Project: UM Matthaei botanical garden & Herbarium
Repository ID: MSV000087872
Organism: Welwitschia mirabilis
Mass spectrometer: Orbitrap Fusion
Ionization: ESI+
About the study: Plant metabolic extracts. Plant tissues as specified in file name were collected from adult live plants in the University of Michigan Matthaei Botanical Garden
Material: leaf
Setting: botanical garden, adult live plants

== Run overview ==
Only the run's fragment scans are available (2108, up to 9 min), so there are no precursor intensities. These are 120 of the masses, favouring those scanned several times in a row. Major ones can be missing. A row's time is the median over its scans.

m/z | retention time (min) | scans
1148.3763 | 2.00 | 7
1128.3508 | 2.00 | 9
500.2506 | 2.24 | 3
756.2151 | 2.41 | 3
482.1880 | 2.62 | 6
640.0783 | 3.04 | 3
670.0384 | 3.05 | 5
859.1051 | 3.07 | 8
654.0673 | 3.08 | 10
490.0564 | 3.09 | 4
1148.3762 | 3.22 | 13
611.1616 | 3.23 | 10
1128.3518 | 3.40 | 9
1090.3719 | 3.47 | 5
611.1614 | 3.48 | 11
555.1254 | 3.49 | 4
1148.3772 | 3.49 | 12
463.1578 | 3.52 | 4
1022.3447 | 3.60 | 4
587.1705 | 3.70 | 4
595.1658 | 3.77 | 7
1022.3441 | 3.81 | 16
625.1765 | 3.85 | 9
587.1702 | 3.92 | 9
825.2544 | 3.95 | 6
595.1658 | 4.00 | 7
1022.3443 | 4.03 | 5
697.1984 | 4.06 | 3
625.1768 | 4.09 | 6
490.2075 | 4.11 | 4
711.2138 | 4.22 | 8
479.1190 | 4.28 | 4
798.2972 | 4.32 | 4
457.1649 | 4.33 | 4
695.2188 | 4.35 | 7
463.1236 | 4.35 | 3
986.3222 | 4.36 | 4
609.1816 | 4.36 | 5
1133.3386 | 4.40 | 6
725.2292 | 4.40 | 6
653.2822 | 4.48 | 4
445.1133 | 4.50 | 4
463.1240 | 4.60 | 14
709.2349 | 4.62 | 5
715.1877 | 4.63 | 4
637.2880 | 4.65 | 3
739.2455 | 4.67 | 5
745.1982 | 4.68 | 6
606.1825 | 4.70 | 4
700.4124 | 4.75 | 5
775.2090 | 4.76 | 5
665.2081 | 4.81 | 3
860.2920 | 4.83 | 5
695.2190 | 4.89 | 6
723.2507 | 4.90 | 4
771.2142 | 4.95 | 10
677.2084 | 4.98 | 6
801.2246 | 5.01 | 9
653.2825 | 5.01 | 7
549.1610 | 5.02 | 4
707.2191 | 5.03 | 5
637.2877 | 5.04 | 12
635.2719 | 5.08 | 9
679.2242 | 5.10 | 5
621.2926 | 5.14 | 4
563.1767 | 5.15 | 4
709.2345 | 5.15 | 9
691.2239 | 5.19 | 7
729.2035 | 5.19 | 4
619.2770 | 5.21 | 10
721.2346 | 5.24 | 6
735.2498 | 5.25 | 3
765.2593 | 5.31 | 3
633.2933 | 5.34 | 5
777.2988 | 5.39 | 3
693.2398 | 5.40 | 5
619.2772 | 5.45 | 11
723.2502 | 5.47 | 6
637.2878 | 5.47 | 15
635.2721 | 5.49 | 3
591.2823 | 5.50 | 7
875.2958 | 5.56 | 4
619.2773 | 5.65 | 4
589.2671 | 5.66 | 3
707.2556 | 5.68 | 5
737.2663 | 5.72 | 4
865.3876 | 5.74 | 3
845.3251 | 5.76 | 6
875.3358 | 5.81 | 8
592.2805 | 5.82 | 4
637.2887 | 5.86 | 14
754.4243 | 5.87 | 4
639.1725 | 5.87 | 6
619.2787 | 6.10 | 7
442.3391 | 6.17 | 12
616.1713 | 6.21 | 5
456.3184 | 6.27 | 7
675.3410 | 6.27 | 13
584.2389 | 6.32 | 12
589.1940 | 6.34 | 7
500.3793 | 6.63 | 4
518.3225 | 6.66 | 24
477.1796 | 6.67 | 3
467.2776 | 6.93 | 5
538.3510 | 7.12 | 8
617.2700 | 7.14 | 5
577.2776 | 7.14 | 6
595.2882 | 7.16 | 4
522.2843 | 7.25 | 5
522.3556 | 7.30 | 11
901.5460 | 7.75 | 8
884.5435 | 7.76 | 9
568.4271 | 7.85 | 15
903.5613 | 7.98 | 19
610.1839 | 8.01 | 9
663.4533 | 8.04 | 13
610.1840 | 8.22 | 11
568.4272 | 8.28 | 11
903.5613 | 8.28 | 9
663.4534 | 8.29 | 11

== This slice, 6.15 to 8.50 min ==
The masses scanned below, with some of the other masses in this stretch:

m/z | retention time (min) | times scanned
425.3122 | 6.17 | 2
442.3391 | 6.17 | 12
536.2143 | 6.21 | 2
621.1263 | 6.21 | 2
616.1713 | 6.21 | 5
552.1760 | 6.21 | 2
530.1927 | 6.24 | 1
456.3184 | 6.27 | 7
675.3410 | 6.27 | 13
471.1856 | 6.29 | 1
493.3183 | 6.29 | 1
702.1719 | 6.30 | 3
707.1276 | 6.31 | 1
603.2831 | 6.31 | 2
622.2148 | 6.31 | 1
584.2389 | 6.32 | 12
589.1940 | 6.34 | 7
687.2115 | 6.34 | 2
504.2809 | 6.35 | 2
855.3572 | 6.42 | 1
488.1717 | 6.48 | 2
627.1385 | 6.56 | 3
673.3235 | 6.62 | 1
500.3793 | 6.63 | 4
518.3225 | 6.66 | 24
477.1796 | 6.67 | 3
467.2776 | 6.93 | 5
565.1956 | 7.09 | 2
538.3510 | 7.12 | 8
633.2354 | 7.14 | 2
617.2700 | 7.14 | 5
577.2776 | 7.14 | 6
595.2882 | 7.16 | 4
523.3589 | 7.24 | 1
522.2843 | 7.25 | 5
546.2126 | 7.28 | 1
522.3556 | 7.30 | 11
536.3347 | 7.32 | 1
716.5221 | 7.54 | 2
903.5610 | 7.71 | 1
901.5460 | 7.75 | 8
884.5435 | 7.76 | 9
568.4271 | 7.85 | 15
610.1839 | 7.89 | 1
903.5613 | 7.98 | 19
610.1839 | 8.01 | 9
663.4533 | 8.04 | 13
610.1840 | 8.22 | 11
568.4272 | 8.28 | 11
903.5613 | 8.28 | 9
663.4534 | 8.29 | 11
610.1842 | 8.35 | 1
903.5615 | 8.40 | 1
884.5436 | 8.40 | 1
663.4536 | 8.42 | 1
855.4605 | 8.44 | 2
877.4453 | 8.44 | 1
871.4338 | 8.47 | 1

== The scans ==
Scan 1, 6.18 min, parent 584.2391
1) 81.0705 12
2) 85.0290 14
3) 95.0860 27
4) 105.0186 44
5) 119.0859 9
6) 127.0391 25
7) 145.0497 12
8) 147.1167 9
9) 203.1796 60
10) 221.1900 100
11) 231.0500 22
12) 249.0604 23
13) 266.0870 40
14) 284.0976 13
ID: Ion formula probably C24H42NO13S+.
Peak formulas, by exact mass:
  m/z 81.0705 C6H9+
  m/z 85.0290 C4H5O2+
  m/z 95.0860 C7H11+
  m/z 105.0186 C3H5O4+
  m/z 119.0859 C9H11+
  m/z 127.0391 C6H7O3+
  m/z 145.0497 C6H9O4+
  m/z 147.1167 C11H15+
  m/z 203.1796 C15H23+
  m/z 221.1900 C15H25O+
  m/z 231.0500 C9H11O7+
  m/z 249.0604 C9H13O8+
  m/z 266.0870 C9H16NO8+
  m/z 284.0976 C9H18NO9+

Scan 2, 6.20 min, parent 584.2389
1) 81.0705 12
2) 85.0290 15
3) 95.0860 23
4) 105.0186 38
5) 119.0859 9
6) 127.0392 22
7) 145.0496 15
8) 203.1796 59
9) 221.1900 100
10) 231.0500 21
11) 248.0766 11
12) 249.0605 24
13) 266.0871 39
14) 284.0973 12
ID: Ion formula probably C24H42NO13S+.
Peak formulas, by exact mass:
  m/z 81.0705 C6H9+
  m/z 85.0290 C4H5O2+
  m/z 95.0860 C7H11+
  m/z 105.0186 C3H5O4+
  m/z 119.0859 C9H11+
  m/z 127.0392 C6H7O3+
  m/z 145.0496 C6H9O4+
  m/z 203.1796 C15H23+
  m/z 221.1900 C15H25O+
  m/z 231.0500 C9H11O7+
  m/z 248.0766 C9H14NO7+
  m/z 249.0605 C9H13O8+
  m/z 266.0871 C9H16NO8+
  m/z 284.0973 C9H18NO9+

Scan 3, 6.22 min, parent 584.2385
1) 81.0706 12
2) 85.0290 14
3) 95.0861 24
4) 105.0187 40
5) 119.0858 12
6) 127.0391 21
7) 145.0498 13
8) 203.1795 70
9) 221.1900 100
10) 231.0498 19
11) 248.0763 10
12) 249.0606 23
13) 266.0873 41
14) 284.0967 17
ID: Ion formula probably C24H42NO13S+.
Peak formulas, by exact mass:
  m/z 81.0706 C6H9+
  m/z 85.0290 C4H5O2+
  m/z 95.0861 C7H11+
  m/z 105.0187 C3H5O4+
  m/z 119.0858 C9H11+
  m/z 127.0391 C6H7O3+
  m/z 145.0498 C6H9O4+
  m/z 203.1795 C15H23+
  m/z 221.1900 C15H25O+
  m/z 231.0498 C9H11O7+
  m/z 248.0763 C9H14NO7+
  m/z 249.0606 C9H13O8+
  m/z 266.0873 C9H16NO8+

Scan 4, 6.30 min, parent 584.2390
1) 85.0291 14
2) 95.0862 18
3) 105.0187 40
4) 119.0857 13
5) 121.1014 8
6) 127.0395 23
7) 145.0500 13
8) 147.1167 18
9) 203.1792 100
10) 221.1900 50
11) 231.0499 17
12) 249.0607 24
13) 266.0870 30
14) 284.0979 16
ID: Ion formula probably C24H42NO13S+.
Peak formulas, by exact mass:
  m/z 85.0291 C4H5O2+
  m/z 95.0862 C7H11+
  m/z 105.0187 C3H5O4+
  m/z 119.0857 C9H11+
  m/z 121.1014 C9H13+
  m/z 127.0395 C6H7O3+
  m/z 145.0500 C6H9O4+
  m/z 147.1167 C11H15+
  m/z 203.1792 C15H23+
  m/z 221.1900 C15H25O+
  m/z 231.0499 C9H11O7+
  m/z 249.0607 C9H13O8+
  m/z 266.0870 C9H16NO8+
  m/z 284.0979 C9H18NO9+

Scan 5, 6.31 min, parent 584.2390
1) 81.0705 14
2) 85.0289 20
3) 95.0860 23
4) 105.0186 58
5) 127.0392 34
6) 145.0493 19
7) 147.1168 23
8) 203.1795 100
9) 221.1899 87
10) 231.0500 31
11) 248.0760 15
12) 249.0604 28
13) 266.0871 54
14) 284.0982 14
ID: Ion formula probably C24H42NO13S+.
Peak formulas, by exact mass:
  m/z 81.0705 C6H9+
  m/z 85.0289 C4H5O2+
  m/z 95.0860 C7H11+
  m/z 105.0186 C3H5O4+
  m/z 127.0392 C6H7O3+
  m/z 145.0493 C6H9O4+
  m/z 147.1168 C11H15+
  m/z 203.1795 C15H23+
  m/z 221.1899 C15H25O+
  m/z 231.0500 C9H11O7+
  m/z 248.0760 C9H14NO7+
  m/z 249.0604 C9H13O8+
  m/z 266.0871 C9H16NO8+
  m/z 284.0982 C9H18NO9+

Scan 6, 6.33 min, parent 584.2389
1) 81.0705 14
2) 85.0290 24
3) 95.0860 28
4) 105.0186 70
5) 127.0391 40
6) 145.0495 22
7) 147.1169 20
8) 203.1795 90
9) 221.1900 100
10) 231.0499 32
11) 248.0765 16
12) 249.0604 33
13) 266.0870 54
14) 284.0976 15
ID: Ion formula probably C24H42NO13S+.
Peak formulas, by exact mass:
  m/z 81.0705 C6H9+
  m/z 85.0290 C4H5O2+
  m/z 95.0860 C7H11+
  m/z 105.0186 C3H5O4+
  m/z 127.0391 C6H7O3+
  m/z 145.0495 C6H9O4+
  m/z 147.1169 C11H15+
  m/z 203.1795 C15H23+
  m/z 221.1900 C15H25O+
  m/z 231.0499 C9H11O7+
  m/z 248.0765 C9H14NO7+
  m/z 249.0604 C9H13O8+
  m/z 266.0870 C9H16NO8+
  m/z 284.0976 C9H18NO9+

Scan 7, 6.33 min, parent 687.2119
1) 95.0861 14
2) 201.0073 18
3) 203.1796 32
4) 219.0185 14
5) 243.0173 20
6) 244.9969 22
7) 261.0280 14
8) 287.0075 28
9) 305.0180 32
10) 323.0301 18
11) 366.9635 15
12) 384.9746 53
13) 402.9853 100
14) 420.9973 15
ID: Low-mass fragments fit 95.0861 C7H11+. Formula: undetermined. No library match.

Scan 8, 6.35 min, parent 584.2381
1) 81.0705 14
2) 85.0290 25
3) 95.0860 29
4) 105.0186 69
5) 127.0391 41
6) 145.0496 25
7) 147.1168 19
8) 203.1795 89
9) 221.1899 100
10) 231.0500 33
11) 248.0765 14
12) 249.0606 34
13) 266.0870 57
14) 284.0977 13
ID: Ion formula probably C24H42NO13S+.
Peak formulas, by exact mass:
  m/z 81.0705 C6H9+
  m/z 85.0290 C4H5O2+
  m/z 95.0860 C7H11+
  m/z 105.0186 C3H5O4+
  m/z 127.0391 C6H7O3+
  m/z 145.0496 C6H9O4+
  m/z 147.1168 C11H15+
  m/z 203.1795 C15H23+
  m/z 221.1899 C15H25O+
  m/z 231.0500 C9H11O7+
  m/z 248.0765 C9H14NO7+
  m/z 249.0606 C9H13O8+
  m/z 266.0870 C9H16NO8+
  m/z 284.0977 C9H18NO9+

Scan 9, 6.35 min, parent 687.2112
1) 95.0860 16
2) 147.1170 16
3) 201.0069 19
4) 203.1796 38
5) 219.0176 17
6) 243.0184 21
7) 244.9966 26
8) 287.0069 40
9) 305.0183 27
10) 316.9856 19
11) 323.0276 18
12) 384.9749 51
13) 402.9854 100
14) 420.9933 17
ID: Low-mass fragments fit 147.1170 C11H15+, 95.0860 C7H11+. Formula: undetermined. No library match.

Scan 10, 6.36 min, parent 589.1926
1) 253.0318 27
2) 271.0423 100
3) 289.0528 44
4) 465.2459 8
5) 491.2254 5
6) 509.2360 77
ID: Ion C24H38NaO13S+, likely [M+Na]+ of C24H38O13S; structure open. Likely class: Prenol lipids.
Peak formulas, by exact mass:
  m/z 465.2459 C23H38NaO8+
  m/z 491.2254 C24H36NaO9+ (H2O4S lost)
  m/z 509.2360 C24H38NaO10+ (SO3 lost)

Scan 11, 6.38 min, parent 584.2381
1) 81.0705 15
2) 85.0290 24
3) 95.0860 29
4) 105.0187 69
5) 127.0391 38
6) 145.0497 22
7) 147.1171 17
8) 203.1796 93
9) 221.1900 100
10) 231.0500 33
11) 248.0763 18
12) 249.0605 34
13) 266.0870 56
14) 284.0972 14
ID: Elutes with scan 10, and together they fit one molecule, C24H38O13S, as [M+Na]+ there and [M+NH4]+ here. So this ion is probably C24H42NO13S+.
Peak formulas, by exact mass:
  m/z 81.0705 C6H9+
  m/z 85.0290 C4H5O2+
  m/z 95.0860 C7H11+
  m/z 105.0187 C3H5O4+
  m/z 127.0391 C6H7O3+
  m/z 145.0497 C6H9O4+
  m/z 147.1171 C11H15+
  m/z 203.1796 C15H23+
  m/z 221.1900 C15H25O+
  m/z 231.0500 C9H11O7+
  m/z 248.0763 C9H14NO7+
  m/z 249.0605 C9H13O8+
  m/z 266.0870 C9H16NO8+
  m/z 284.0972 C9H18NO9+

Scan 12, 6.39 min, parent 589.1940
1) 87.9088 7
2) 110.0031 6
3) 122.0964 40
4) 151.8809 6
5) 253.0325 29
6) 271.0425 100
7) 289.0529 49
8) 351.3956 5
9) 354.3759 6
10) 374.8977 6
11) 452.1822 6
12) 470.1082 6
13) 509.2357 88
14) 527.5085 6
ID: Ion C24H38NaO13S+, likely [M+Na]+ of C24H38O13S; structure open.
Peak formulas, by exact mass:
  m/z 509.2357 C24H38NaO10+ (SO3 lost)

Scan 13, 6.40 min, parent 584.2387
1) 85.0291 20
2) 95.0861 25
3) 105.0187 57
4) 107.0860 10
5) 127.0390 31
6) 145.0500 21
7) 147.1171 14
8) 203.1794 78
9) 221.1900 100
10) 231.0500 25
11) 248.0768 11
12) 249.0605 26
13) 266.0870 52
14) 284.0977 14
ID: Comes out with scan 10, and together they fit one molecule, C24H38O13S, as [M+Na]+ there and [M+NH4]+ here. The ion is then C24H42NO13S+.
Peak formulas, by exact mass:
  m/z 85.0291 C4H5O2+
  m/z 95.0861 C7H11+
  m/z 105.0187 C3H5O4+
  m/z 107.0860 C8H11+
  m/z 127.0390 C6H7O3+
  m/z 145.0500 C6H9O4+
  m/z 147.1171 C11H15+
  m/z 203.1794 C15H23+
  m/z 221.1900 C15H25O+
  m/z 231.0500 C9H11O7+
  m/z 248.0768 C9H14NO7+
  m/z 249.0605 C9H13O8+
  m/z 266.0870 C9H16NO8+
  m/z 284.0977 C9H18NO9+

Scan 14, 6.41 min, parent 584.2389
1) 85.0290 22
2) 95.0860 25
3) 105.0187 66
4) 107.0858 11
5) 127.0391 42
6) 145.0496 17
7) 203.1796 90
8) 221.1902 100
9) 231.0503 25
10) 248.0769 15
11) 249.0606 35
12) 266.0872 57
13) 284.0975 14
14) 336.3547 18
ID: Appears at about the same time as scan 10, and the two masses fit one molecule, C24H38O13S, as [M+Na]+ there and [M+NH4]+ here. That would make the ion C24H42NO13S+.
Peak formulas, by exact mass:
  m/z 85.0290 C4H5O2+
  m/z 95.0860 C7H11+
  m/z 105.0187 C3H5O4+
  m/z 107.0858 C8H11+
  m/z 127.0391 C6H7O3+
  m/z 145.0496 C6H9O4+
  m/z 203.1796 C15H23+
  m/z 221.1902 C15H25O+
  m/z 231.0503 C9H11O7+
  m/z 248.0769 C9H14NO7+
  m/z 249.0606 C9H13O8+
  m/z 266.0872 C9H16NO8+
  m/z 284.0975 C9H18NO9+

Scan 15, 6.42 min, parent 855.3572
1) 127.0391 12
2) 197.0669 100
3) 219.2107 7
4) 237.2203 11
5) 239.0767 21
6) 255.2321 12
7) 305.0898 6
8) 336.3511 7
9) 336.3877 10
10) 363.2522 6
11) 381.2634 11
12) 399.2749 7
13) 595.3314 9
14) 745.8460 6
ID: Ion formula probably C44H51N6O12+.
Peak formulas, by exact mass:
  m/z 127.0391 C6H7O3+
  m/z 197.0669 C7H9N4O3+
  m/z 219.2107 C16H27+
  m/z 255.2321 C16H31O2+

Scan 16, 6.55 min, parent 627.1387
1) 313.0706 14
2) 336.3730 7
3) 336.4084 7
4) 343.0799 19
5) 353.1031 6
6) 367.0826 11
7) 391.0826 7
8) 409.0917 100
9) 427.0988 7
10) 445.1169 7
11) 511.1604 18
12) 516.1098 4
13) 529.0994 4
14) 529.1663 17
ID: Ion C27H31O15S+, likely [M+H]+ of C27H30O15S; structure open. Likely class: Flavonoids.
Peak formulas, by exact mass:
  m/z 313.0706 C17H13O6+
  m/z 353.1031 C20H17O6+
  m/z 367.0826 C20H15O7+
  m/z 409.0917 C22H17O8+
  m/z 427.0988 C26H19O4S+

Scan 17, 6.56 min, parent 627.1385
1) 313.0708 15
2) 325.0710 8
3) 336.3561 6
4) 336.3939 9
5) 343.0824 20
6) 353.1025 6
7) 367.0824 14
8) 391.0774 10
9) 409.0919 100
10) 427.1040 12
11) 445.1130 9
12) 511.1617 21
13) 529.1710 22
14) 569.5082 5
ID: Ion C27H31O15S+, likely [M+H]+ of C27H30O15S; structure open. Likely class: Flavonoids.
Peak formulas, by exact mass:
  m/z 313.0708 C17H13O6+
  m/z 325.0710 C18H13O6+
  m/z 343.0824 C18H15O7+
  m/z 353.1025 C20H17O6+
  m/z 367.0824 C20H15O7+
  m/z 409.0919 C22H17O8+
  m/z 511.1617 C24H31O10S+
  m/z 529.1710 C27H29O11+ (H2O4S lost)

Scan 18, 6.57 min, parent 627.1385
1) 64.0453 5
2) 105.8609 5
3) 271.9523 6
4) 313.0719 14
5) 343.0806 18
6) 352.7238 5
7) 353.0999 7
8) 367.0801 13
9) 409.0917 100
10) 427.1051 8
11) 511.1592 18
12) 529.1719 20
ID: Ion C27H31O15S+, likely [M+H]+ of C27H30O15S; structure open.
Peak formulas, by exact mass:
  m/z 313.0719 C17H13O6+
  m/z 353.0999 C24H17OS+
  m/z 409.0917 C22H17O8+
  m/z 529.1719 C27H29O11+ (H2O4S lost)

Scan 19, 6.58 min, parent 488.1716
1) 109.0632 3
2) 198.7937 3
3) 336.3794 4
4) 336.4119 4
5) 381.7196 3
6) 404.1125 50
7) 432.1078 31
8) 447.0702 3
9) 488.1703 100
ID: Losses from the precursor: C4H8 to 432.1078. Ranked ion formulas (unconfirmed): C28H26NO7+ 0.44. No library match.

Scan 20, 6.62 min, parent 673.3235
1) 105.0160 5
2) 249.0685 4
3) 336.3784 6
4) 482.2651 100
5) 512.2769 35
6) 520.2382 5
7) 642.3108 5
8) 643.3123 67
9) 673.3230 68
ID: Ion C36H42N8NaO4+, likely [M+Na]+ of C36H42N8O4; structure open.
Peak formulas, by exact mass:
  m/z 643.3123 C35H40N8NaO3+ (CH2O lost)
  m/z 673.3230 precursor
Structure candidates for C36H42N8O4 [M+Na]+, most likely first:
  Cn1cc(-c2ccnc(N3CCn4c(cc5c4CC(C)(C)C5)C3=O)c2CO)cc(Nc2cccc(N3CCN(C4COC4)CC3)n2)c1=O (0.11)
  something else (0.89)

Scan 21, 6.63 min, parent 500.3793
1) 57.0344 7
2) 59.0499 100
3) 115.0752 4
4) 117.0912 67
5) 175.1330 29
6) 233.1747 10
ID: [M+NH4]+ of C24H50O9, probably PPG (8), CC(O)COC(C)COC(C)COC(C)COC(C)COC(C)COC(C)COC(C)CO. Likely class: Organooxygen compounds.
Peak formulas, by exact mass:
  m/z 57.0344 C3H5O+
  m/z 59.0499 C3H7O+
  m/z 115.0752 C6H11O2+
  m/z 117.0912 C6H13O2+
  m/z 175.1330 C9H19O3+
  m/z 233.1747 C12H25O4+
Structure candidates for C24H50O9 [M+NH4]+, most likely first:
  PPG (8), CC(O)COC(C)COC(C)COC(C)COC(C)COC(C)COC(C)COC(C)CO (0.72)
  CC(O)COC(C)COC(C)COC(C)COCC(C)OCC(C)OCC(C)OCC(C)O (0.06)
  something else (0.22)

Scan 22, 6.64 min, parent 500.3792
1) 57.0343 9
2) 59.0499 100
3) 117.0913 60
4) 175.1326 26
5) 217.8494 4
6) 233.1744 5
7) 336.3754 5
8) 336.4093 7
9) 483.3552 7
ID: [M+NH4]+ of C24H50O9, probably PPG (8), CC(O)COC(C)COC(C)COC(C)COC(C)COC(C)COC(C)COC(C)CO. Likely class: Organooxygen compounds.
Peak formulas, by exact mass:
  m/z 57.0343 C3H5O+
  m/z 59.0499 C3H7O+
  m/z 117.0913 C6H13O2+
  m/z 175.1326 C9H19O3+
  m/z 233.1744 C12H25O4+
  m/z 483.3552 C24H51O9+ (NH3 lost)
Structure candidates for C24H50O9 [M+NH4]+, most likely first:
  PPG (8), CC(O)COC(C)COC(C)COC(C)COC(C)COC(C)COC(C)COC(C)CO (0.71)
  CC(O)COC(C)COC(C)COC(C)COCC(C)OCC(C)OCC(C)OCC(C)O (0.06)
  something else (0.23)

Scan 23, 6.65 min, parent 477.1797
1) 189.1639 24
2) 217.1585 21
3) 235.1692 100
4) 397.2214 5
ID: Ion C21H33O10S+, likely [M+H]+ of C21H32O10S; structure open.
Peak formulas, by exact mass:
  m/z 189.1639 C14H21+
  m/z 217.1585 C15H21O+
  m/z 235.1692 C15H23O2+
  m/z 397.2214 C21H33O7+ (SO3 lost)

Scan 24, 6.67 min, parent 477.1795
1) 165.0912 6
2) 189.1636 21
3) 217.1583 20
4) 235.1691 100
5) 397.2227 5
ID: Ion C21H33O10S+, likely [M+H]+ of C21H32O10S; structure open.
Peak formulas, by exact mass:
  m/z 165.0912 C10H13O2+
  m/z 189.1636 C14H21+
  m/z 217.1583 C15H21O+
  m/z 235.1691 C15H23O2+
  m/z 397.2227 C21H33O7+ (SO3 lost)

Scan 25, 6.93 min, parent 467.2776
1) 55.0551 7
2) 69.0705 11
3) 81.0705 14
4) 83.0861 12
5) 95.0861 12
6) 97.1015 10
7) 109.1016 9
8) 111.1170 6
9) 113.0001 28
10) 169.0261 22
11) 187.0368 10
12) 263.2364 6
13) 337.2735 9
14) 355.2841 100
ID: Ion C22H44O8P+, likely [M+H]+ of C22H43O8P; structure open. Likely class: Glycerophospholipids.
Peak formulas, by exact mass:
  m/z 55.0551 C4H7+
  m/z 69.0705 C5H9+
  m/z 81.0705 C6H9+
  m/z 83.0861 C6H11+
  m/z 95.0861 C7H11+
  m/z 97.1015 C7H13+
  m/z 109.1016 C8H13+
  m/z 111.1170 C8H15+
  m/z 113.0001 CH6O4P+
  m/z 169.0261 C4H10O5P+
  m/z 187.0368 C4H12O6P+
  m/z 263.2364 C18H31O+
  m/z 337.2735 C21H37O3+
  m/z 355.2841 C21H39O4+

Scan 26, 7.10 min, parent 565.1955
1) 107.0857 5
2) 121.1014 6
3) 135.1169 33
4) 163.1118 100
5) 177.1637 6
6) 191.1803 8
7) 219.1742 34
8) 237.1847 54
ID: Low-mass fragments fit 135.1169 C10H15+, 121.1014 C9H13+. Ranked ion formulas (unconfirmed): C20H37O18+ 0.28. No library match.

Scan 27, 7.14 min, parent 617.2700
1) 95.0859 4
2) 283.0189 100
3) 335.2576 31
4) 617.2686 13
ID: A weak lead: LPI 18:3, C27H47O12P, [M+Na]+.
Peak formulas, by exact mass:
  m/z 95.0859 C7H11+
  m/z 283.0189 C6H13NaO9P+
  m/z 617.2686 precursor

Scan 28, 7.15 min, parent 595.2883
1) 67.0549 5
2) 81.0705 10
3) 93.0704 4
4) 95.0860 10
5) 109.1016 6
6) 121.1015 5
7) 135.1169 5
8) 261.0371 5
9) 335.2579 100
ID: Comes out with scan 27, and the two masses fit one molecule, C27H47O12P, as [M+Na]+ there and [M+H]+ here. Probably LPI 18:3, C27H47O12P, as [M+H]+.
Peak formulas, by exact mass:
  m/z 67.0549 C5H7+
  m/z 81.0705 C6H9+
  m/z 93.0704 C7H9+
  m/z 95.0860 C7H11+
  m/z 109.1016 C8H13+
  m/z 121.1015 C9H13+
  m/z 135.1169 C10H15+
  m/z 261.0371 C6H14O9P+
  m/z 335.2579 C21H35O3+

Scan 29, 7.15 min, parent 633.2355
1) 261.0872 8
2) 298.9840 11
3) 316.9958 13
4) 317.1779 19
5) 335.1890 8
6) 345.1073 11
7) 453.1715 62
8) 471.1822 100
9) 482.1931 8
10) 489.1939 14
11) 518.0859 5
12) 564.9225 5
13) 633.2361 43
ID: Losses from the precursor: C6H10O5 to 471.1822, C6H12O6 to 453.1715. Formula: undetermined. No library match.

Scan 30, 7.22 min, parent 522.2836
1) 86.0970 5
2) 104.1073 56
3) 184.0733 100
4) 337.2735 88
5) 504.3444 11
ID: Ion C24H45NO9P+, likely [M+H]+ of C24H44NO9P; structure open. Likely class: Glycerophospholipids.
Peak formulas, by exact mass:
  m/z 86.0970 C5H12N+
  m/z 104.1073 C5H14NO+
  m/z 184.0733 C5H15NO4P+
  m/z 337.2735 C21H37O3+

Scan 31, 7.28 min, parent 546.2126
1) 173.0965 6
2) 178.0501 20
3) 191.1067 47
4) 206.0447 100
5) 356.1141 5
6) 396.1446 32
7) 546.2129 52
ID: Ranked ion formulas (unconfirmed): C31H32NO8+ 0.63. If right, neutral C31H31NO8, [M+H]+. Assuming C31H32NO8+: fragment formulas: 396.1446 C22H22NO6+, 356.1141 C19H18NO6+, 206.0447 C10H8NO4+, 191.1067 C12H15O2+, 178.0501 C9H8NO3+, 173.0965 C12H13O+. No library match.

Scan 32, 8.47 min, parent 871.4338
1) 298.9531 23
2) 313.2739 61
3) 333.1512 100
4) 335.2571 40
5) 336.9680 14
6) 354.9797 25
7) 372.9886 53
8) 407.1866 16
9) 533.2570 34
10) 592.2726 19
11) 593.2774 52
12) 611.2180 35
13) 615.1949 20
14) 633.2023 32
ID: Formula: undetermined. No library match.

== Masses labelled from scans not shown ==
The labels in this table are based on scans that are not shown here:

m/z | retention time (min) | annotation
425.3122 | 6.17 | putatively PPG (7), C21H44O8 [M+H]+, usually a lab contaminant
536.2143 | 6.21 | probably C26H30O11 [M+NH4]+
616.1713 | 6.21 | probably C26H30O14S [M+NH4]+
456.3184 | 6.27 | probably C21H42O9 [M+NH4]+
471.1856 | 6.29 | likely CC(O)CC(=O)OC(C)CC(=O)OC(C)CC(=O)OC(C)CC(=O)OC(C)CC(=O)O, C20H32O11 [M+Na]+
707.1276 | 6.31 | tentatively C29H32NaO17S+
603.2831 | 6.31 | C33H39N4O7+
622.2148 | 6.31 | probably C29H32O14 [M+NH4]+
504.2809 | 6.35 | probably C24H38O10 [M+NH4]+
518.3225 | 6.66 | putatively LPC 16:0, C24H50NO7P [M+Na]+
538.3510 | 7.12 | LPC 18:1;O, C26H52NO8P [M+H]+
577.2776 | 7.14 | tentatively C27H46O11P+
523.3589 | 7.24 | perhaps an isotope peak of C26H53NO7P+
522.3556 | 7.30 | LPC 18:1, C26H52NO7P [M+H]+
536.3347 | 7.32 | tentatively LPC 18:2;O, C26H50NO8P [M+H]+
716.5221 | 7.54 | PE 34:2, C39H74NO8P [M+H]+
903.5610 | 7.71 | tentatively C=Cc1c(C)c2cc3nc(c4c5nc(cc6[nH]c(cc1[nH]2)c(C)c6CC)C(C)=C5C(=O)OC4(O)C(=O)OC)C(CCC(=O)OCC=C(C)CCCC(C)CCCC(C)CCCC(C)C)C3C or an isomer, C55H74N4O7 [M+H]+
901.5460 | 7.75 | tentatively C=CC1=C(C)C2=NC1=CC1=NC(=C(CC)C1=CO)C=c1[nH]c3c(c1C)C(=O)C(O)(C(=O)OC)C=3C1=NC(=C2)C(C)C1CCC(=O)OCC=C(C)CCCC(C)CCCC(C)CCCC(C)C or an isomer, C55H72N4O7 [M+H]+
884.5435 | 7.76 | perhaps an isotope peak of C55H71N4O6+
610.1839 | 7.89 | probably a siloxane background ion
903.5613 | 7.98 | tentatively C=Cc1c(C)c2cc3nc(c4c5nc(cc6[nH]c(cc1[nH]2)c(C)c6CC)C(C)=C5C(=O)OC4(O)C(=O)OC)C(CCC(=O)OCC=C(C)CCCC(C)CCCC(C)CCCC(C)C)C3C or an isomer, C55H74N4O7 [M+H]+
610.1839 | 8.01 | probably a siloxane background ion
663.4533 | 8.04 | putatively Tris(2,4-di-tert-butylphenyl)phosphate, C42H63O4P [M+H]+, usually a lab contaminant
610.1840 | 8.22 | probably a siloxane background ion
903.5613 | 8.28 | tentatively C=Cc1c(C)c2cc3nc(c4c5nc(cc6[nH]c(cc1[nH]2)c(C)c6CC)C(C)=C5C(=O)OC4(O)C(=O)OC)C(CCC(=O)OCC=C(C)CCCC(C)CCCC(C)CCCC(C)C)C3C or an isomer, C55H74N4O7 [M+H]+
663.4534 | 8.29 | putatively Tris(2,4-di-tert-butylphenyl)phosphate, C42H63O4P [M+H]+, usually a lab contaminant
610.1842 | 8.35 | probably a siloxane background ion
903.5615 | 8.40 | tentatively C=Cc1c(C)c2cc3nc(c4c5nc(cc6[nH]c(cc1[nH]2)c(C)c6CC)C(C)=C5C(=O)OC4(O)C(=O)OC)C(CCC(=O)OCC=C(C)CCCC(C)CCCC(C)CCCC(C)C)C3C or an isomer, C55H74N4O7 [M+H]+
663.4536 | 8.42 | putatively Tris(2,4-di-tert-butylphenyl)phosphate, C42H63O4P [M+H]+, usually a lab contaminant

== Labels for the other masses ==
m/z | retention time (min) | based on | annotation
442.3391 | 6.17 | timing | probably [M+NH4]+ of the molecule that gives 425.3122 (putatively PPG (7)), usually a lab contaminant
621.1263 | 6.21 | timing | probably [M+Na]+ of the molecule that gives 616.1713 (C26H30O14S)
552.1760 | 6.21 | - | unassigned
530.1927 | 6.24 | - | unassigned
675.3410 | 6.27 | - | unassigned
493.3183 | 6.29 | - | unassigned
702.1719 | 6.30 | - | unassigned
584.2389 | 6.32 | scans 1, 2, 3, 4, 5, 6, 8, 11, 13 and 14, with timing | probably [M+NH4]+ of the molecule that gives 589.1940 (C24H38O13S)
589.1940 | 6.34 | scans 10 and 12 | probably C24H38O13S [M+Na]+
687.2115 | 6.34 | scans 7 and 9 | unassigned
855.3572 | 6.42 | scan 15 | tentatively C44H51N6O12+
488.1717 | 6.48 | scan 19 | unassigned
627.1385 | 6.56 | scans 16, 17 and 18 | probably C27H30O15S [M+H]+
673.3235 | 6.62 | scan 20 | probably C36H42N8O4 [M+Na]+
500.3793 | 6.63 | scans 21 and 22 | likely PPG (8), C24H50O9 [M+NH4]+, usually a lab contaminant
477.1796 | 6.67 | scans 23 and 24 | probably C21H32O10S [M+H]+
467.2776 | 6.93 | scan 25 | probably C22H43O8P [M+H]+
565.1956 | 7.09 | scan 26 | unassigned
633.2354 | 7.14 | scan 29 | unassigned
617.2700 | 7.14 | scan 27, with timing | probably [M+Na]+ of the molecule that gives 595.2882 (likely LPI 18:3)
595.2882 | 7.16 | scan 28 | likely LPI 18:3, C27H47O12P [M+H]+
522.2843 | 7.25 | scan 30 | probably C24H44NO9P [M+H]+
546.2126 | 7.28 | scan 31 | unassigned
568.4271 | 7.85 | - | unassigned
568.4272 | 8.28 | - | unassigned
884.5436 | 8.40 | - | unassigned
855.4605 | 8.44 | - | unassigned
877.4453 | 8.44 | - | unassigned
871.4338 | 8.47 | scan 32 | unassigned

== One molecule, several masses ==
- At 6.17 min, 2 masses probably come from one molecule, putatively PPG (7) (C21H44O8), usually a lab contaminant: 425.3122 [M+H]+ and 442.3391 [M+NH4]+.
- At 6.21 min, 2 masses probably come from one molecule, C26H30O14S: 616.1713 [M+NH4]+ and 621.1263 [M+Na]+.
- At 6.34 min, 2 masses probably come from one molecule, C24H38O13S: 589.1940 [M+Na]+ and 584.2389 [M+NH4]+.
- At 7.16 min, 2 masses probably come from one molecule, likely LPI 18:3 (C27H47O12P): 595.2882 [M+H]+ and 617.2700 [M+Na]+.